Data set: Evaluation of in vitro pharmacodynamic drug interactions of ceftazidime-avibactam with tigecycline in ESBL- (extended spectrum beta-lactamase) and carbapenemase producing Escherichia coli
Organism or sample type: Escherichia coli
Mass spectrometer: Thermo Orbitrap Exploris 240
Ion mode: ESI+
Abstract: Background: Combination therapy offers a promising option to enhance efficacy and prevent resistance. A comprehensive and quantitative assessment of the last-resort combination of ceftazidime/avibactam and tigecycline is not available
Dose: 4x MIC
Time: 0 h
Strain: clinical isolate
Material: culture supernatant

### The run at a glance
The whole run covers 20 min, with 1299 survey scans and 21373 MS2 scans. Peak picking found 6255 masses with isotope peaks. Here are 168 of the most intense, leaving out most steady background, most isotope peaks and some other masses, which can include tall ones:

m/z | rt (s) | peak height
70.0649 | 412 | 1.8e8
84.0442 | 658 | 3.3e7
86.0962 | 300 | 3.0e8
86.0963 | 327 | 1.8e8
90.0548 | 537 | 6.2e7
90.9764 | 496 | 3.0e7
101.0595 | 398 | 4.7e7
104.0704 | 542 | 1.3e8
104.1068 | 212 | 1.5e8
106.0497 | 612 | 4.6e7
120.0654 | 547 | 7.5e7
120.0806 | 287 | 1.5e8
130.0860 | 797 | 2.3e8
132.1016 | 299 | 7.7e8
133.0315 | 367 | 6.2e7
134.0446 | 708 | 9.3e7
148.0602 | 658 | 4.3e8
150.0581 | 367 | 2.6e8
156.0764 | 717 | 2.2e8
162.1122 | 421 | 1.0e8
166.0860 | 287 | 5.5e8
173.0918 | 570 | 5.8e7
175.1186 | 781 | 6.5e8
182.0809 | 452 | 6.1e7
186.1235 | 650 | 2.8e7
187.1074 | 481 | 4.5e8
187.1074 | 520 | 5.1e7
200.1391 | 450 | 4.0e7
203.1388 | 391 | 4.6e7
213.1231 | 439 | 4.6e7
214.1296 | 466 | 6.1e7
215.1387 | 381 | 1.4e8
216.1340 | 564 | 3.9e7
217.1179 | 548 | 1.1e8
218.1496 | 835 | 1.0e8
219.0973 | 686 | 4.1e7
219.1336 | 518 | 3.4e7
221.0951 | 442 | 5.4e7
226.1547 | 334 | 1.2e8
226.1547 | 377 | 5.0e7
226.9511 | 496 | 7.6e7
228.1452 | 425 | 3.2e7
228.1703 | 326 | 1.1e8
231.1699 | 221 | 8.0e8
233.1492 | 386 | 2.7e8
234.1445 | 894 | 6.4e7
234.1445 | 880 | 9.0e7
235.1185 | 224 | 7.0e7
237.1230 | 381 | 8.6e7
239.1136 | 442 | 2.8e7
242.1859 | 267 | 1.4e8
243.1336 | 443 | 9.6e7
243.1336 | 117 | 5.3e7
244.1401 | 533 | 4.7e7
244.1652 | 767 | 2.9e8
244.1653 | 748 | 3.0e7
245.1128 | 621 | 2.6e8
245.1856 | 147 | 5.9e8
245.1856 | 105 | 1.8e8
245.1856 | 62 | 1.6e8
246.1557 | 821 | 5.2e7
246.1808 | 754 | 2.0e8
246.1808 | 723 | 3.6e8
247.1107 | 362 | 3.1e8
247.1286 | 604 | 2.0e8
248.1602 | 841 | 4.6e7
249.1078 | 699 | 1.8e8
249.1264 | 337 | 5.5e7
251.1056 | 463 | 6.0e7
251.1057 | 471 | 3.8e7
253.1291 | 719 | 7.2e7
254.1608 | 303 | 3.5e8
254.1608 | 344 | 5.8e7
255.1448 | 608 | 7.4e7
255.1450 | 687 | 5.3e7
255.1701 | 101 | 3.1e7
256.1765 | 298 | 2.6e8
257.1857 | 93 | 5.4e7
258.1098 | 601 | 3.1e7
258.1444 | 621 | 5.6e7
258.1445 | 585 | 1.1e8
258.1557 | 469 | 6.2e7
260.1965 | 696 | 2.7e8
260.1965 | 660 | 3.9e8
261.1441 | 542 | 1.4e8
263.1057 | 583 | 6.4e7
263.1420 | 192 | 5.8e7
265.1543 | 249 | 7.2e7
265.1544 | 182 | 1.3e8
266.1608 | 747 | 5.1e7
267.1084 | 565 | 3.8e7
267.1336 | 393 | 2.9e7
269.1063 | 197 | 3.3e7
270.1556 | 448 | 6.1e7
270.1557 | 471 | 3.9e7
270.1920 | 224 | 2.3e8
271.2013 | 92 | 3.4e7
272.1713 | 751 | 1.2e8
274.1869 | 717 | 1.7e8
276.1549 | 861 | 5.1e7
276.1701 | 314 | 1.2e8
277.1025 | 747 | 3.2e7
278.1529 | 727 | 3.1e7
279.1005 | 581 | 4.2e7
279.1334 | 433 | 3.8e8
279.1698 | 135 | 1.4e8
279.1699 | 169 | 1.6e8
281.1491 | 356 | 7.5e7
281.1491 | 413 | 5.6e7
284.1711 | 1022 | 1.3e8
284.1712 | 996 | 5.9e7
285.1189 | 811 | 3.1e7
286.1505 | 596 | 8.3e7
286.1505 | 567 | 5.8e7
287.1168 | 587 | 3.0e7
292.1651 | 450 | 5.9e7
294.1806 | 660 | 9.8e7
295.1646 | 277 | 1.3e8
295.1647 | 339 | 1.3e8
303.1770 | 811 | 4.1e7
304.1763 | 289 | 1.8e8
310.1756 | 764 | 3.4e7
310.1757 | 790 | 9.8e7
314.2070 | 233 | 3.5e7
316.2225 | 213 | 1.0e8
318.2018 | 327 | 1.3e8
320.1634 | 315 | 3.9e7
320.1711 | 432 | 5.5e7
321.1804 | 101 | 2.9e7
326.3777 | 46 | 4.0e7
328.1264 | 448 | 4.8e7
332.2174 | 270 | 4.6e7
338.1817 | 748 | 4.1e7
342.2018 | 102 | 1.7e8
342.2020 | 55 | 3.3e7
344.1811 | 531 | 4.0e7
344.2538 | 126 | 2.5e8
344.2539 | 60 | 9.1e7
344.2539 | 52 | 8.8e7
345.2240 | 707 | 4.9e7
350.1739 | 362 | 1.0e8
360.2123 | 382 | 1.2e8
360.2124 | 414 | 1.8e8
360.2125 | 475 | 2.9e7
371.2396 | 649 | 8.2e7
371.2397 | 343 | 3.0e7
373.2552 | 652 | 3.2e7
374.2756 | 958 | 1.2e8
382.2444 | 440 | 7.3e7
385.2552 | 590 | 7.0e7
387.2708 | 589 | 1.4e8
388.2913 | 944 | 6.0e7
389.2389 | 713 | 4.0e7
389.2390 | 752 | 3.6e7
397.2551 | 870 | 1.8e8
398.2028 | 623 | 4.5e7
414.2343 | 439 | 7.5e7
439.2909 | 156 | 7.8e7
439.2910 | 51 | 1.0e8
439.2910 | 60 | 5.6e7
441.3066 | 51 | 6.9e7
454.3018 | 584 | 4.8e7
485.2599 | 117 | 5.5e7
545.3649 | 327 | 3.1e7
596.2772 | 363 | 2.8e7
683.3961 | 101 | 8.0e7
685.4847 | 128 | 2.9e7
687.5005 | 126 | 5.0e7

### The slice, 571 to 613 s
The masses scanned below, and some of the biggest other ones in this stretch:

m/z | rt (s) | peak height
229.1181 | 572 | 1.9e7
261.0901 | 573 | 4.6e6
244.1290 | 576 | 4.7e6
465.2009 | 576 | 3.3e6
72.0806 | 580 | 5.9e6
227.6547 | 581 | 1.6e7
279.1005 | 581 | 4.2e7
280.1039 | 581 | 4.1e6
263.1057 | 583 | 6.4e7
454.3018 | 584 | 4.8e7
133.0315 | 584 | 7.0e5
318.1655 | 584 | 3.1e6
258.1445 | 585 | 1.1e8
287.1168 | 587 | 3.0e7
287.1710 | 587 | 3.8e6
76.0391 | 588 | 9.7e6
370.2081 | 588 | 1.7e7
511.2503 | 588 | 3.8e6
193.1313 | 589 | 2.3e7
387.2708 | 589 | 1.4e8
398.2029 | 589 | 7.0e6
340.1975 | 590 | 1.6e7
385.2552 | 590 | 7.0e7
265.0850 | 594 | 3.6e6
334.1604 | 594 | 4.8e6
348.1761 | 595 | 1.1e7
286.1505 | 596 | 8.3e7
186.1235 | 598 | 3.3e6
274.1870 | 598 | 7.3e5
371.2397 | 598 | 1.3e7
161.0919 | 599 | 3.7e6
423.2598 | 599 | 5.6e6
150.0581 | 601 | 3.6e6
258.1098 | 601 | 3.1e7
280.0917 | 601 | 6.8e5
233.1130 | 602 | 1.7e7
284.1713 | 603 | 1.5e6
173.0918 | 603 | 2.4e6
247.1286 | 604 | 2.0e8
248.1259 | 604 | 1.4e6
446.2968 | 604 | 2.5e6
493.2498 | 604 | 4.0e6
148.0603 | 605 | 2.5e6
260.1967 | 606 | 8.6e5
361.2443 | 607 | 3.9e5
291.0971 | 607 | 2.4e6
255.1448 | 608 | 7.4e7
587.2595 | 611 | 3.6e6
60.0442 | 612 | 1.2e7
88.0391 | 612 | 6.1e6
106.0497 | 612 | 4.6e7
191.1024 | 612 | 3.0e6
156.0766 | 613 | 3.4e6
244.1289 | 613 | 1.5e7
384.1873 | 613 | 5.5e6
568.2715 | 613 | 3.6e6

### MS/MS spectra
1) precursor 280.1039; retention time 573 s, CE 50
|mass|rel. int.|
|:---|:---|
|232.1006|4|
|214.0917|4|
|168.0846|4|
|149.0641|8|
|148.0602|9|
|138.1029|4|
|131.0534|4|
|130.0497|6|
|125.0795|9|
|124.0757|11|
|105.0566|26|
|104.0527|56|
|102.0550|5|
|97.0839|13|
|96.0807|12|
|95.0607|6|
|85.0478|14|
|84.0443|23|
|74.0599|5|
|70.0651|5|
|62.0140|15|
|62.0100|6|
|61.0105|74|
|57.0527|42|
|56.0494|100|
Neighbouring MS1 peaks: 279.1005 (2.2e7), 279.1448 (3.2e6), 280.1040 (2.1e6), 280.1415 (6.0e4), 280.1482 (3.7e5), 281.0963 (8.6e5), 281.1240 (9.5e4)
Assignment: C10H19N2O5S+; most likely C10H18N2O5S as [M+H]+. No structure assigned. Estimated probability 0.92. Class: Carboxylic acids and derivatives. What was isolated is the M+1 isotope of that ion.

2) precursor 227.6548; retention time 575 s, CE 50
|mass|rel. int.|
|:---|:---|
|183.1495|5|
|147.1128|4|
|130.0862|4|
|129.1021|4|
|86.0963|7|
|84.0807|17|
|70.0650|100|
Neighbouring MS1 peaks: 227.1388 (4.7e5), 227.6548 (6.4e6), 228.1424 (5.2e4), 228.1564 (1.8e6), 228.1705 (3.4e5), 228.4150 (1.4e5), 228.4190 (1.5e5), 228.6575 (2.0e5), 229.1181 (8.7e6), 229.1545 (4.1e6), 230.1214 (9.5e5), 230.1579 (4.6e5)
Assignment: Likely multiply charged ion. Another ion of the same compound would help confirm this. Estimated probability 0.90.

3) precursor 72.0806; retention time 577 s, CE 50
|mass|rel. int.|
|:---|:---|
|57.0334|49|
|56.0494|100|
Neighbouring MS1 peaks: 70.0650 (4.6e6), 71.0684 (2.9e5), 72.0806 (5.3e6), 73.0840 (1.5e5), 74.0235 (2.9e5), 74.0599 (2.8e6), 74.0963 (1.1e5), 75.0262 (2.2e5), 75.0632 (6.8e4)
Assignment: Ion formula C4H10N+; adduct and structure open. May be an in-source fragment. Estimated probability 1.00.
Peak formulas, by exact mass: m/z 56.0494 C3H6N+ loss of CH4

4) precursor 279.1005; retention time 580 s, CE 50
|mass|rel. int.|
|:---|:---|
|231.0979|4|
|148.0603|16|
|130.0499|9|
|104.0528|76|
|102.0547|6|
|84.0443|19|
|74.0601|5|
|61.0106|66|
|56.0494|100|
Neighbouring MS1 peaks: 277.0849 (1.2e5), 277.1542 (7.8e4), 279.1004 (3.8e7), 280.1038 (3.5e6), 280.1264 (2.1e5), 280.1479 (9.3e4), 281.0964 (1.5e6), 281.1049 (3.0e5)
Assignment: Tentatively Met-Glu, CSCCC(N)C(=O)NC(CCC(=O)O)C(=O)O or a related isomer (C10H18N2O5S, [M+H]+). Estimated probability 0.61. Class: Carboxylic acids and derivatives.
Peak formulas, by exact mass: m/z 148.0603 C5H10NO4+ loss of C5H9NOS; m/z 130.0499 C5H8NO3+ loss of C5H11NO2S; m/z 104.0528 C4H10NS+ loss of C6H9NO5; m/z 102.0547 C4H8NO2+ loss of C6H11NO3S; m/z 84.0443 C4H6NO+ loss of C6H13NO4S; m/z 74.0601 C3H8NO+; m/z 61.0106 C2H5S+; m/z 56.0494 C3H6N+

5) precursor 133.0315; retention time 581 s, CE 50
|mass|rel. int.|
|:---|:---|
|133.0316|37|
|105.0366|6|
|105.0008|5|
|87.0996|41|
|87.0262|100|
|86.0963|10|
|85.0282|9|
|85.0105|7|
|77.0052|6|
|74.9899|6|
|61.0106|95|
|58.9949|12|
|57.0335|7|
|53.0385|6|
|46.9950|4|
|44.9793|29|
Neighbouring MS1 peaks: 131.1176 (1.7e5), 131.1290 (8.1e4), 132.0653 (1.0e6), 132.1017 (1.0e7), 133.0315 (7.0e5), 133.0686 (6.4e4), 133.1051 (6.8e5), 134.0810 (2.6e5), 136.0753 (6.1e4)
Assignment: Mass differences fit CH2O2 to 87.0262. Small ions: 85.0282 C4H5O2+, 57.0335 C3H5O+, 53.0385 C4H5+. The spectrum may be mixed.

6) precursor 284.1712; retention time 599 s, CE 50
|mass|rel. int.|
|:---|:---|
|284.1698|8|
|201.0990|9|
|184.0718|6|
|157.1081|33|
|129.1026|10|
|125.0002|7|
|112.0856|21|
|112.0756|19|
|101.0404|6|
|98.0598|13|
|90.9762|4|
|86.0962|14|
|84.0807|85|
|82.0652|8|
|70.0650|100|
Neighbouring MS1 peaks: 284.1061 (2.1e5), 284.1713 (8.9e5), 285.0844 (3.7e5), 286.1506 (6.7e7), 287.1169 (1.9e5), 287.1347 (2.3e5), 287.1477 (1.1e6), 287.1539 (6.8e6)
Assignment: Ion formula C12H22N5O3+; adduct and structure open. Estimated probability 0.99. Class: Carboxylic acids and derivatives.
Peak formulas, by exact mass: m/z 284.1698 C12H22N5O3+ precursor; m/z 201.0990 C7H13N4O3+ loss of C5H9N; m/z 184.0718 C7H10N3O3+ loss of C5H12N2; m/z 157.1081 C6H13N4O+ loss of C6H9NO2; m/z 129.1026 C6H13N2O+ loss of C6H9N3O2; m/z 112.0756 C6H10NO+ loss of C6H12N4O2; m/z 98.0598 C5H8NO+ loss of C7H14N4O2; m/z 86.0962 C5H12N+ loss of C7H10N4O3; m/z 84.0807 C5H10N+; m/z 82.0652 C5H8N+; m/z 70.0650 C4H8N+

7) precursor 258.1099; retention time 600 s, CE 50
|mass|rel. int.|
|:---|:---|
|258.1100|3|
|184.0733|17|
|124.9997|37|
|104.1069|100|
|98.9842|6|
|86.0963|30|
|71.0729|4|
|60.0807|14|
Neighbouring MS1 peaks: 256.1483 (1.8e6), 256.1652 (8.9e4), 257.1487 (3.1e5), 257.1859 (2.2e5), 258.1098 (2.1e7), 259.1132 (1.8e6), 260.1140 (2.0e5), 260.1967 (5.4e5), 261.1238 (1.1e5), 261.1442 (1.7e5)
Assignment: Putatively Glycero-3-phosphocholine (C8H20NO6P, [M+H]+): C[N+](C)(C)CCOP(=O)([O-])OCC(O)CO. Belongs to Glycerophospholipids.
Peak formulas, by exact mass: m/z 258.1100 C8H21NO6P+ precursor; m/z 184.0733 C5H15NO4P+ loss of C3H6O2; m/z 124.9997 C2H6O4P+ loss of C6H15NO2; m/z 104.1069 C5H14NO+ loss of C3H7O5P; m/z 98.9842 H4O4P+ loss of C8H17NO2; m/z 86.0963 C5H12N+ loss of C3H9O6P; m/z 60.0807 C3H10N+ loss of C5H11O6P

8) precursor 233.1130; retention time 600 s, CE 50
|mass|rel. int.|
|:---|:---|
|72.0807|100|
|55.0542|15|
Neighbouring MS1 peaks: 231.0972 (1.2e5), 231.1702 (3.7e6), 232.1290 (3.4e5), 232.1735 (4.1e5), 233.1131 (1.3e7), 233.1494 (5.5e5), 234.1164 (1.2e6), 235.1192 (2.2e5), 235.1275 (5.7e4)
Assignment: C9H17N2O5+; most likely C9H16N2O5 as [M+H]+. No structure assigned. Estimated probability 1.00. Class: Carboxylic acids and derivatives.
Peak formulas, by exact mass: m/z 72.0807 C4H10N+ loss of C5H7NO5; m/z 55.0542 C4H7+ loss of C5H10N2O5
Ranked candidates for C9H16N2O5 [M+H]+: H-val-asp-oh, CC(C)C(N)C(=O)NC(CC(=O)O)C(=O)O 0.46; none of these 0.54

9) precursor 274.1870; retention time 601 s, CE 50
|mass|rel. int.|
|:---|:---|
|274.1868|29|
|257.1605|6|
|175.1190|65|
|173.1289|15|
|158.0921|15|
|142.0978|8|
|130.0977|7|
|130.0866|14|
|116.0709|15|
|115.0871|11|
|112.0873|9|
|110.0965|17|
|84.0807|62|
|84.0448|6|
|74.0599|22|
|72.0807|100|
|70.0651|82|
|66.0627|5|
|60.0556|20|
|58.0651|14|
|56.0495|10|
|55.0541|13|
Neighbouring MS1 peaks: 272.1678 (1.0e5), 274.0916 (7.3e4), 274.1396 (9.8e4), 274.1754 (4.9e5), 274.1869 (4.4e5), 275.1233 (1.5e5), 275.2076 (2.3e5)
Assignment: C11H23N5O3, [M+H]+: Valylarginine or an isomer (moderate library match). NC(N)=NCCCC(NC(=O)C(N)C(C)C)C(=O)O.
Peak formulas, by exact mass: m/z 274.1868 C11H24N5O3+ precursor; m/z 257.1605 C11H21N4O3+ loss of NH3; m/z 175.1190 C6H15N4O2+ loss of C5H9NO; m/z 158.0921 C6H12N3O2+ loss of C5H12N2O; m/z 142.0978 C6H12N3O+ loss of C5H12N2O2; m/z 130.0977 C5H12N3O+ loss of C6H12N2O2; m/z 116.0709 C5H10NO2+ loss of C6H14N4O; m/z 115.0871 C5H11N2O+ loss of C6H13N3O2; m/z 112.0873 C5H10N3+ loss of C6H14N2O3; m/z 84.0807 C5H10N+ loss of C6H14N4O3; m/z 72.0807 C4H10N+; m/z 70.0651 C4H8N+; m/z 55.0541 C4H7+

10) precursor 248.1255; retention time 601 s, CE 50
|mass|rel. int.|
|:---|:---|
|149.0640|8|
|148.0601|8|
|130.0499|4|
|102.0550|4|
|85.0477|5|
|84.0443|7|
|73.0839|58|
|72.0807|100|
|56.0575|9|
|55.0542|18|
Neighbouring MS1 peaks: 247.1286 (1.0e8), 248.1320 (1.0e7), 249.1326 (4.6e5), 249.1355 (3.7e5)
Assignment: Ion formula C12H19NNaO3+; adduct and structure open. Another ion of the same compound would help confirm this. Estimated probability 0.92.
Peak formulas, by exact mass: m/z 102.0550 C4H8NO2+ loss of C8H11NaO; m/z 84.0443 C4H6NO+ loss of C8H13NaO2; m/z 72.0807 C4H10N+ loss of C8H9NaO3; m/z 55.0542 C4H7+ loss of C8H12NNaO3

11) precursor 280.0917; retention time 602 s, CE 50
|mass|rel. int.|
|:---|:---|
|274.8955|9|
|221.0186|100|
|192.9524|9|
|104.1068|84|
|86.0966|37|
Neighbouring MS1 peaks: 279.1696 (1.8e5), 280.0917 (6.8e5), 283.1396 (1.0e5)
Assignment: Appears at about the same time as scan 7, and together they fit one molecule, C8H20NO6P, as [M+H]+ there and [M+Na]+ here. [M+Na]+ of C8H20NO6P: Glycero-3-phosphocholine, C[N+](C)(C)CCOP(=O)([O-])OCC(O)CO. Estimated probability 0.98. Class: Glycerophospholipids.
Peak formulas, by exact mass: m/z 221.0186 C5H11NaO6P+ (piece *CCOP(=O)([O-])OCC(O)CO); m/z 104.1068 C5H14NO+ choline; m/z 86.0966 C5H12N+ loss of C3H8NaO6P
Ranked candidates for C8H20NO6P [M+Na]+: Glycero-3-phosphocholine, C[N+](C)(C)CCOP(=O)([O-])OCC(O)CO 0.98; none of these 0.02

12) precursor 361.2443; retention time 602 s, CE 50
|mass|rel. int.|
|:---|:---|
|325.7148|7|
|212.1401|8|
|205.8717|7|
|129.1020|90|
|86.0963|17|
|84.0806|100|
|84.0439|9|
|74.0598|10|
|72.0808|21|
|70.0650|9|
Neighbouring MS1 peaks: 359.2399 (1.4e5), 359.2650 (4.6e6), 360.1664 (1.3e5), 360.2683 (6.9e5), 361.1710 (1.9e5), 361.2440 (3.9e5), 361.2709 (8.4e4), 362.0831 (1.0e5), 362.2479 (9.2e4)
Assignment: C16H33N4O5+; most likely C16H32N4O5 as [M+H]+. No structure assigned. Estimated probability 0.97. Class: Polypeptides.
Peak formulas, by exact mass: m/z 129.1020 C6H13N2O+; m/z 86.0963 C5H12N+; m/z 84.0806 C5H10N+; m/z 84.0439 C4H6NO+; m/z 74.0598 C3H8NO+; m/z 72.0808 C4H10N+; m/z 70.0650 C4H8N+
Ranked candidates for C16H32N4O5 [M+H]+: Thr-Lys-Leu, CC(C)CC(NC(=O)C(CCCCN)NC(=O)C(N)C(C)O)C(=O)O 0.27; Thr-Lys-Ile, CCC(C)C(NC(=O)C(CCCCN)NC(=O)C(N)C(C)O)C(=O)O 0.05; none of these 0.68

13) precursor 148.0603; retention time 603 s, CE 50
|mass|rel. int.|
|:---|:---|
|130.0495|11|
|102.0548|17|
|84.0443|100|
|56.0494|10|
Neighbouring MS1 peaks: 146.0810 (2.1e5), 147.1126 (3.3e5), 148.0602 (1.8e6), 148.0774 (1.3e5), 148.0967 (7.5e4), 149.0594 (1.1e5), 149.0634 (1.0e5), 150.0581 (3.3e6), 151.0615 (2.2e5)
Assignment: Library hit: glutamic acid; C5H9NO4; [M+H]+; NC(CCC(=O)O)C(=O)O.
Peak formulas, by exact mass: m/z 130.0495 C5H8NO3+ loss of H2O; m/z 102.0548 C4H8NO2+ loss of CH2O2; m/z 84.0443 C4H6NO+ loss of CH2O2 + H2O; m/z 56.0494 C3H6N+ loss of C2H4O4

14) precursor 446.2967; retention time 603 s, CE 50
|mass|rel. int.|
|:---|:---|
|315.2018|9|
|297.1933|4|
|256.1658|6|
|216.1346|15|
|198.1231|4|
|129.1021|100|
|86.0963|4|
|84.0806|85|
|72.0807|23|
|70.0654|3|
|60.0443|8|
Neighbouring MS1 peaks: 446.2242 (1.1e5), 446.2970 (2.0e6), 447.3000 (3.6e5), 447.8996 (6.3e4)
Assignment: C20H40N5O6+; most likely C20H39N5O6 as [M+H]+. No structure assigned. Estimated probability 0.99.
Peak formulas, by exact mass: m/z 315.2018 C14H27N4O4+ loss of C6H13NO2; m/z 256.1658 C12H22N3O3+ loss of C8H18N2O3; m/z 216.1346 C9H18N3O3+; m/z 129.1021 C6H13N2O+; m/z 86.0963 C5H12N+; m/z 84.0806 C5H10N+; m/z 72.0807 C4H10N+; m/z 60.0443 C2H6NO+

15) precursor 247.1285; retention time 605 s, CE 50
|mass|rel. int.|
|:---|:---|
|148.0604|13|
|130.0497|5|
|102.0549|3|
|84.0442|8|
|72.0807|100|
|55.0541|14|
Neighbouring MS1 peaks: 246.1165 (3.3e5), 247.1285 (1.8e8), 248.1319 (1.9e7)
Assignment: Val-Glu, C10H18N2O5, [M+H]+, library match (level 2). SMILES NC(C(=O)NC(CCC(=O)O)C(=O)O)C(C)C. (Organic acids and derivatives / Carboxylic acids and derivatives).
Peak formulas, by exact mass: m/z 148.0604 C5H10NO4+ (piece *NC(CCC(=O)O)C(=O)O); m/z 130.0497 C5H8NO3+ loss of C5H11NO2; m/z 102.0549 C4H8NO2+ loss of C6H11NO3; m/z 84.0442 C4H6NO+ loss of C6H13NO4; m/z 72.0807 C4H10N+ valine immonium; m/z 55.0541 C4H7+ loss of C6H12N2O5

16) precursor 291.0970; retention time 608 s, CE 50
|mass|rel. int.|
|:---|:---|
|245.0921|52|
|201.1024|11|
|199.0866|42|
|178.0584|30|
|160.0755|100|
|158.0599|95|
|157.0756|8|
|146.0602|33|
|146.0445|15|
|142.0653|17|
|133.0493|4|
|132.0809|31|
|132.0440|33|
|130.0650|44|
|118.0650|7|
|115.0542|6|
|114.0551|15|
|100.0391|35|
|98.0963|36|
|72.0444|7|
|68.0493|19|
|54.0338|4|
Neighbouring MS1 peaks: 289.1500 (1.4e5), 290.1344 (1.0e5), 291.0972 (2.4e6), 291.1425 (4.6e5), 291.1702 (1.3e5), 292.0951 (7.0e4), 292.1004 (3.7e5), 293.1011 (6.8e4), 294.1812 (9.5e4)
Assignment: C14H15N2O5+; most likely C14H14N2O5 as [M+H]+. No structure assigned. Estimated probability 0.93.
Peak formulas, by exact mass: m/z 245.0921 C13H13N2O3+ loss of CH2O2; m/z 201.1024 C12H13N2O+ loss of C2H2O4; m/z 199.0866 C12H11N2O+ loss of C2H4O4; m/z 160.0755 C10H10NO+ loss of C4H5NO4; m/z 158.0599 C10H8NO+ loss of C4H7NO4; m/z 157.0756 C10H9N2+ loss of C4H6O5; m/z 146.0602 C9H8NO+ loss of C5H7NO4; m/z 146.0445 C5H8NO4+ loss of C9H7NO; m/z 142.0653 C10H8N+ loss of C4H7NO5; m/z 132.0809 C9H10N+ loss of C5H5NO5; m/z 132.0440 C8H6NO+ loss of C6H9NO4; m/z 130.0650 C9H8N+ loss of C5H7NO5; m/z 118.0650 C8H8N+ loss of C6H7NO5; m/z 115.0542 C9H7+ loss of C5H8N2O5; m/z 114.0551 C5H8NO2+ loss of C9H7NO3; m/z 100.0391 C4H6NO2+ loss of C10H9NO3; m/z 72.0444 C3H6NO+; m/z 68.0493 C4H6N+; m/z 54.0338 C3H4N+

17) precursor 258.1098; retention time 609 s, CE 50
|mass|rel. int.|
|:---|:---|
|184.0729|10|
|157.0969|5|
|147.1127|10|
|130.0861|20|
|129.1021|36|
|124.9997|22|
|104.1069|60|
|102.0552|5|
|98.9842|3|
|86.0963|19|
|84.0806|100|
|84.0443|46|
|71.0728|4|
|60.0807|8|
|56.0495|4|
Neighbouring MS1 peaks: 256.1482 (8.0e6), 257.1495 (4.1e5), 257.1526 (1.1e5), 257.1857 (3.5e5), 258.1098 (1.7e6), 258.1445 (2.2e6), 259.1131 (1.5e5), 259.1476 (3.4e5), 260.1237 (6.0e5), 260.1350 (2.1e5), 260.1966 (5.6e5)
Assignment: Ion formula C8H21NO6P+; adduct and structure open. Estimated probability 0.99.
Peak formulas, by exact mass: m/z 184.0729 C5H15NO4P+ loss of C3H6O2; m/z 130.0861 C6H12NO2+; m/z 124.9997 C2H6O4P+ loss of C6H15NO2; m/z 104.1069 C5H14NO+ loss of C3H7O5P; m/z 102.0552 C4H8NO2+; m/z 86.0963 C5H12N+ loss of C3H9O6P; m/z 84.0806 C5H10N+; m/z 84.0443 C4H6NO+; m/z 60.0807 C3H10N+ loss of C5H11O6P; m/z 56.0495 C3H6N+

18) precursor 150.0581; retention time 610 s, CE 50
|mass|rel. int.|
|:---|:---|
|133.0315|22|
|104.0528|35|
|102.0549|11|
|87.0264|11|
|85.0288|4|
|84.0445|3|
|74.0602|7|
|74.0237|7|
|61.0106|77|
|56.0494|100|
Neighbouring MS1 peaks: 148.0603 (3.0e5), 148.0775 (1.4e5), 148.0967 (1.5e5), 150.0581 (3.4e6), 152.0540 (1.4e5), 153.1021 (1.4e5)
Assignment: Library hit: Methionine; C5H11NO2S; [M+H]+; CSCCC(N)C(=O)O. Class: Organic acids and derivatives > Carboxylic acids and derivatives.
Peak formulas, by exact mass: m/z 133.0315 C5H9O2S+ loss of NH3; m/z 104.0528 C4H10NS+ loss of CH2O2; m/z 102.0549 C4H8NO2+ loss of CH4S; m/z 87.0264 C4H7S+ loss of CH5NO2; m/z 85.0288 C4H5O2+; m/z 84.0445 C4H6NO+; m/z 74.0602 C3H8NO+ loss of C2H4OS; m/z 74.0237 C2H4NO2+ loss of C3H8S; m/z 61.0106 C2H5S+ loss of C3H7NO2; m/z 56.0494 C3H6N+ loss of C2H6O2S

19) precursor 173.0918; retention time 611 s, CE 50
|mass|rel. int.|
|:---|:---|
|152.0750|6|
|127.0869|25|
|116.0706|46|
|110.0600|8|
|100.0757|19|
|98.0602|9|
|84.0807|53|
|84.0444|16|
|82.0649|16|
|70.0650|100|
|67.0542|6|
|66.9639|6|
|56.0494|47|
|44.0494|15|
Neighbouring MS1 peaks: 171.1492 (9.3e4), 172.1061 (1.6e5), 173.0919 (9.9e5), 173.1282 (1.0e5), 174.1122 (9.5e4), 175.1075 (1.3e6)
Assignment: Ion formula C7H13N2O3+; adduct and structure open. Estimated probability 1.00.
Peak formulas, by exact mass: m/z 127.0869 C6H11N2O+ loss of CH2O2; m/z 116.0706 C5H10NO2+ loss of C2H3NO; m/z 110.0600 C6H8NO+ loss of CH5NO2; m/z 100.0757 C5H10NO+ loss of C2H3NO2; m/z 98.0602 C5H8NO+ loss of C2H5NO2; m/z 84.0807 C5H10N+ loss of C2H3NO3; m/z 84.0444 C4H6NO+ loss of C3H7NO2; m/z 82.0649 C5H8N+ loss of C2H5NO3; m/z 70.0650 C4H8N+ loss of C3H5NO3; m/z 67.0542 C5H7+ loss of C2H6N2O3; m/z 56.0494 C3H6N+ loss of C4H7NO3; m/z 44.0494 C2H6N+ loss of C5H7NO3

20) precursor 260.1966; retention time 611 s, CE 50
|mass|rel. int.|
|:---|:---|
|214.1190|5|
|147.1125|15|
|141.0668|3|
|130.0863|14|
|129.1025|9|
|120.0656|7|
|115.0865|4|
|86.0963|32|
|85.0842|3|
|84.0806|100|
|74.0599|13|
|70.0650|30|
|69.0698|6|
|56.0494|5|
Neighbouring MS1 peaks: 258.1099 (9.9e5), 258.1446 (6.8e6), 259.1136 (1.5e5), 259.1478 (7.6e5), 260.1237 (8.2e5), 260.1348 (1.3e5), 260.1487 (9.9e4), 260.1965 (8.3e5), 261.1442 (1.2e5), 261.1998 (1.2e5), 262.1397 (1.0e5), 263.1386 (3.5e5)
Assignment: C12H26N3O3+; most likely C12H25N3O3 as [M+H]+. No structure assigned. Estimated probability 0.96. Class: Carboxylic acids and derivatives.
Peak formulas, by exact mass: m/z 147.1125 C6H15N2O2+ loss of C6H11NO; m/z 130.0863 C6H12NO2+ loss of C6H14N2O; m/z 129.1025 C6H13N2O+ loss of C6H13NO2; m/z 120.0656 C4H10NO3+ loss of C8H16N2; m/z 86.0963 C5H12N+ loss of C7H14N2O3; m/z 84.0806 C5H10N+ loss of C7H16N2O3; m/z 74.0599 C3H8NO+ loss of C9H18N2O2; m/z 70.0650 C4H8N+ loss of C8H18N2O3; m/z 69.0698 C5H9+ loss of C7H17N3O3; m/z 56.0494 C3H6N+

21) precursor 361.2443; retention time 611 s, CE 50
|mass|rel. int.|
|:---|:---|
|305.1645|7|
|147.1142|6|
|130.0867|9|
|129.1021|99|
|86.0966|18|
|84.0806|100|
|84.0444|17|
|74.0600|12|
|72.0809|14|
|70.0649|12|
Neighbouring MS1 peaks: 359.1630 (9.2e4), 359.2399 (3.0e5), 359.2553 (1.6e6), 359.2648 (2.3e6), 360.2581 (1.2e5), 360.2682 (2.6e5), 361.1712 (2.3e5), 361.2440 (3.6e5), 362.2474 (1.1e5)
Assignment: C16H33N4O5+; most likely C16H32N4O5 as [M+H]+. No structure assigned. Estimated probability 0.99. Class: Polypeptides.
Peak formulas, by exact mass: m/z 130.0867 C6H12NO2+; m/z 129.1021 C6H13N2O+; m/z 86.0966 C5H12N+; m/z 84.0806 C5H10N+; m/z 84.0444 C4H6NO+; m/z 74.0600 C3H8NO+; m/z 72.0809 C4H10N+; m/z 70.0649 C4H8N+
Ranked candidates for C16H32N4O5 [M+H]+: Thr-Lys-Leu, CC(C)CC(NC(=O)C(CCCCN)NC(=O)C(N)C(C)O)C(=O)O 0.27; Thr-Lys-Ile, CCC(C)C(NC(=O)C(CCCCN)NC(=O)C(N)C(C)O)C(=O)O 0.05; none of these 0.68

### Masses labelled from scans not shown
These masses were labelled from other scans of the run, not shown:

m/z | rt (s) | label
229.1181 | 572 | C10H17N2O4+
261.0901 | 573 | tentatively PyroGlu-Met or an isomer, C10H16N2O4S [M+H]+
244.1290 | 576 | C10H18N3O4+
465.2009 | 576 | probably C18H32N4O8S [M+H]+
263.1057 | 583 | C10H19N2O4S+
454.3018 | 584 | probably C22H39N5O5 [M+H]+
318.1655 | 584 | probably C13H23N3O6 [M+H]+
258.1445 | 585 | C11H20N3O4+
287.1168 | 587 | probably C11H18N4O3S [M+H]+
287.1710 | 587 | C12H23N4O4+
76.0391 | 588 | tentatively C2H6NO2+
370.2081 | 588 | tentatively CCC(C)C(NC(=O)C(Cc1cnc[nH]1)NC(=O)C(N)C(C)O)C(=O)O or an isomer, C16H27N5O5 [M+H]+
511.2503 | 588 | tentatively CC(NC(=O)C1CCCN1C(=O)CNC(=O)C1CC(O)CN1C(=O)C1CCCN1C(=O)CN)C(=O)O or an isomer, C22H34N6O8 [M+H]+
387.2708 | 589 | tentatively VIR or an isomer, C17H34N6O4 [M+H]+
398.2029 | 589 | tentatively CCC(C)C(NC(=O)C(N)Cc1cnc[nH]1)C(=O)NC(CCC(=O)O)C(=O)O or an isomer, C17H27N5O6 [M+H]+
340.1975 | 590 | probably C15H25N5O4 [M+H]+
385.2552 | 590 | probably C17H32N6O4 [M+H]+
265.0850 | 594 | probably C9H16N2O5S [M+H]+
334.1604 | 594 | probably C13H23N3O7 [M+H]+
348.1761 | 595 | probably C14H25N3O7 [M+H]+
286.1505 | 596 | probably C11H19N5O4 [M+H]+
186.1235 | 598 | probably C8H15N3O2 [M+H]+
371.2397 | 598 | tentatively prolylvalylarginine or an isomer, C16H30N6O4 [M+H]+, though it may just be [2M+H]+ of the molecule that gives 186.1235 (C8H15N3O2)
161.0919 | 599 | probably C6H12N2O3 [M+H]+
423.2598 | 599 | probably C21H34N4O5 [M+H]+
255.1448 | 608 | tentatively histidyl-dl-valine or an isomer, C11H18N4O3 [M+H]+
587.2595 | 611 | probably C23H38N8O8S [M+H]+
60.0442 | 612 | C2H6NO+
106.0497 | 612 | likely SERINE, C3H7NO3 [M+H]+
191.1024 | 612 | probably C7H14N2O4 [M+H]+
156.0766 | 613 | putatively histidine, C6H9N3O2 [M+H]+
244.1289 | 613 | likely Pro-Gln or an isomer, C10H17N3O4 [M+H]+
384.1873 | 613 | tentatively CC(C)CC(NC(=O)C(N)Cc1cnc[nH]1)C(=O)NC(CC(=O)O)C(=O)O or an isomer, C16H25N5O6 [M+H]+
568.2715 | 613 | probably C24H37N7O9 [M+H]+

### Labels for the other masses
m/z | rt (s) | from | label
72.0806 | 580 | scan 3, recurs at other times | C4H10N+ (perhaps background, or a peak's tail)
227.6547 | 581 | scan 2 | probably a multiply charged ion
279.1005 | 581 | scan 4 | tentatively Met-Glu or an isomer, C10H18N2O5S [M+H]+
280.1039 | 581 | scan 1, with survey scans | probably an isotope peak of 279.1005
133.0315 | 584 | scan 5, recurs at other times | no label (perhaps background, or a peak's tail)
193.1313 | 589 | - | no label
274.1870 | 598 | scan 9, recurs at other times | tentatively Valylarginine or an isomer, C11H23N5O3 [M+H]+ (perhaps background, or a peak's tail)
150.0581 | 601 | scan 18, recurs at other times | putatively Methionine, C5H11NO2S [M+H]+ (perhaps background, or a peak's tail)
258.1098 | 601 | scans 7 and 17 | putatively Glycero-3-phosphocholine, C8H20NO6P [M+H]+
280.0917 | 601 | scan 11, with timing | probably [M+Na]+ of the molecule that gives 258.1098 (putatively Glycero-3-phosphocholine)
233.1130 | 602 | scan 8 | probably C9H16N2O5 [M+H]+
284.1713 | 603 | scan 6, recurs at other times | C12H22N5O3+ (perhaps background, or a peak's tail)
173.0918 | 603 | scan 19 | C7H13N2O3+
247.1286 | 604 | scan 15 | putatively Val-Glu, C10H18N2O5 [M+H]+
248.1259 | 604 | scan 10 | probably C12H19NNaO3+
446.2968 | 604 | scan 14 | probably C20H39N5O6 [M+H]+
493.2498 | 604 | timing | probably [2M+H]+ of the molecule that gives 247.1286 (putatively Val-Glu)
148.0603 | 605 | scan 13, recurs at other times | putatively glutamic acid, C5H9NO4 [M+H]+ (perhaps background, or a peak's tail)
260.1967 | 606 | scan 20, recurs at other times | probably C12H25N3O3 [M+H]+ (perhaps background, or a peak's tail)
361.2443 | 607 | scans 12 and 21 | probably C16H32N4O5 [M+H]+
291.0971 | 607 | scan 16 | probably C14H14N2O5 [M+H]+
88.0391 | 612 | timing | probably [M+H-H2O]+ of the molecule that gives 106.0497 (likely SERINE)

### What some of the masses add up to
- At 601 s, 2 masses probably come from one molecule, putatively Glycero-3-phosphocholine (C8H20NO6P): 258.1098 [M+H]+ and 280.0917 [M+Na]+.
- At 604 s, 2 masses probably come from one molecule, putatively Val-Glu (C10H18N2O5): 247.1286 [M+H]+ and 493.2498 [2M+H]+.
- At 612 s, 2 masses probably come from one molecule, likely SERINE (C3H7NO3): 106.0497 [M+H]+ and 88.0391 [M+H-H2O]+.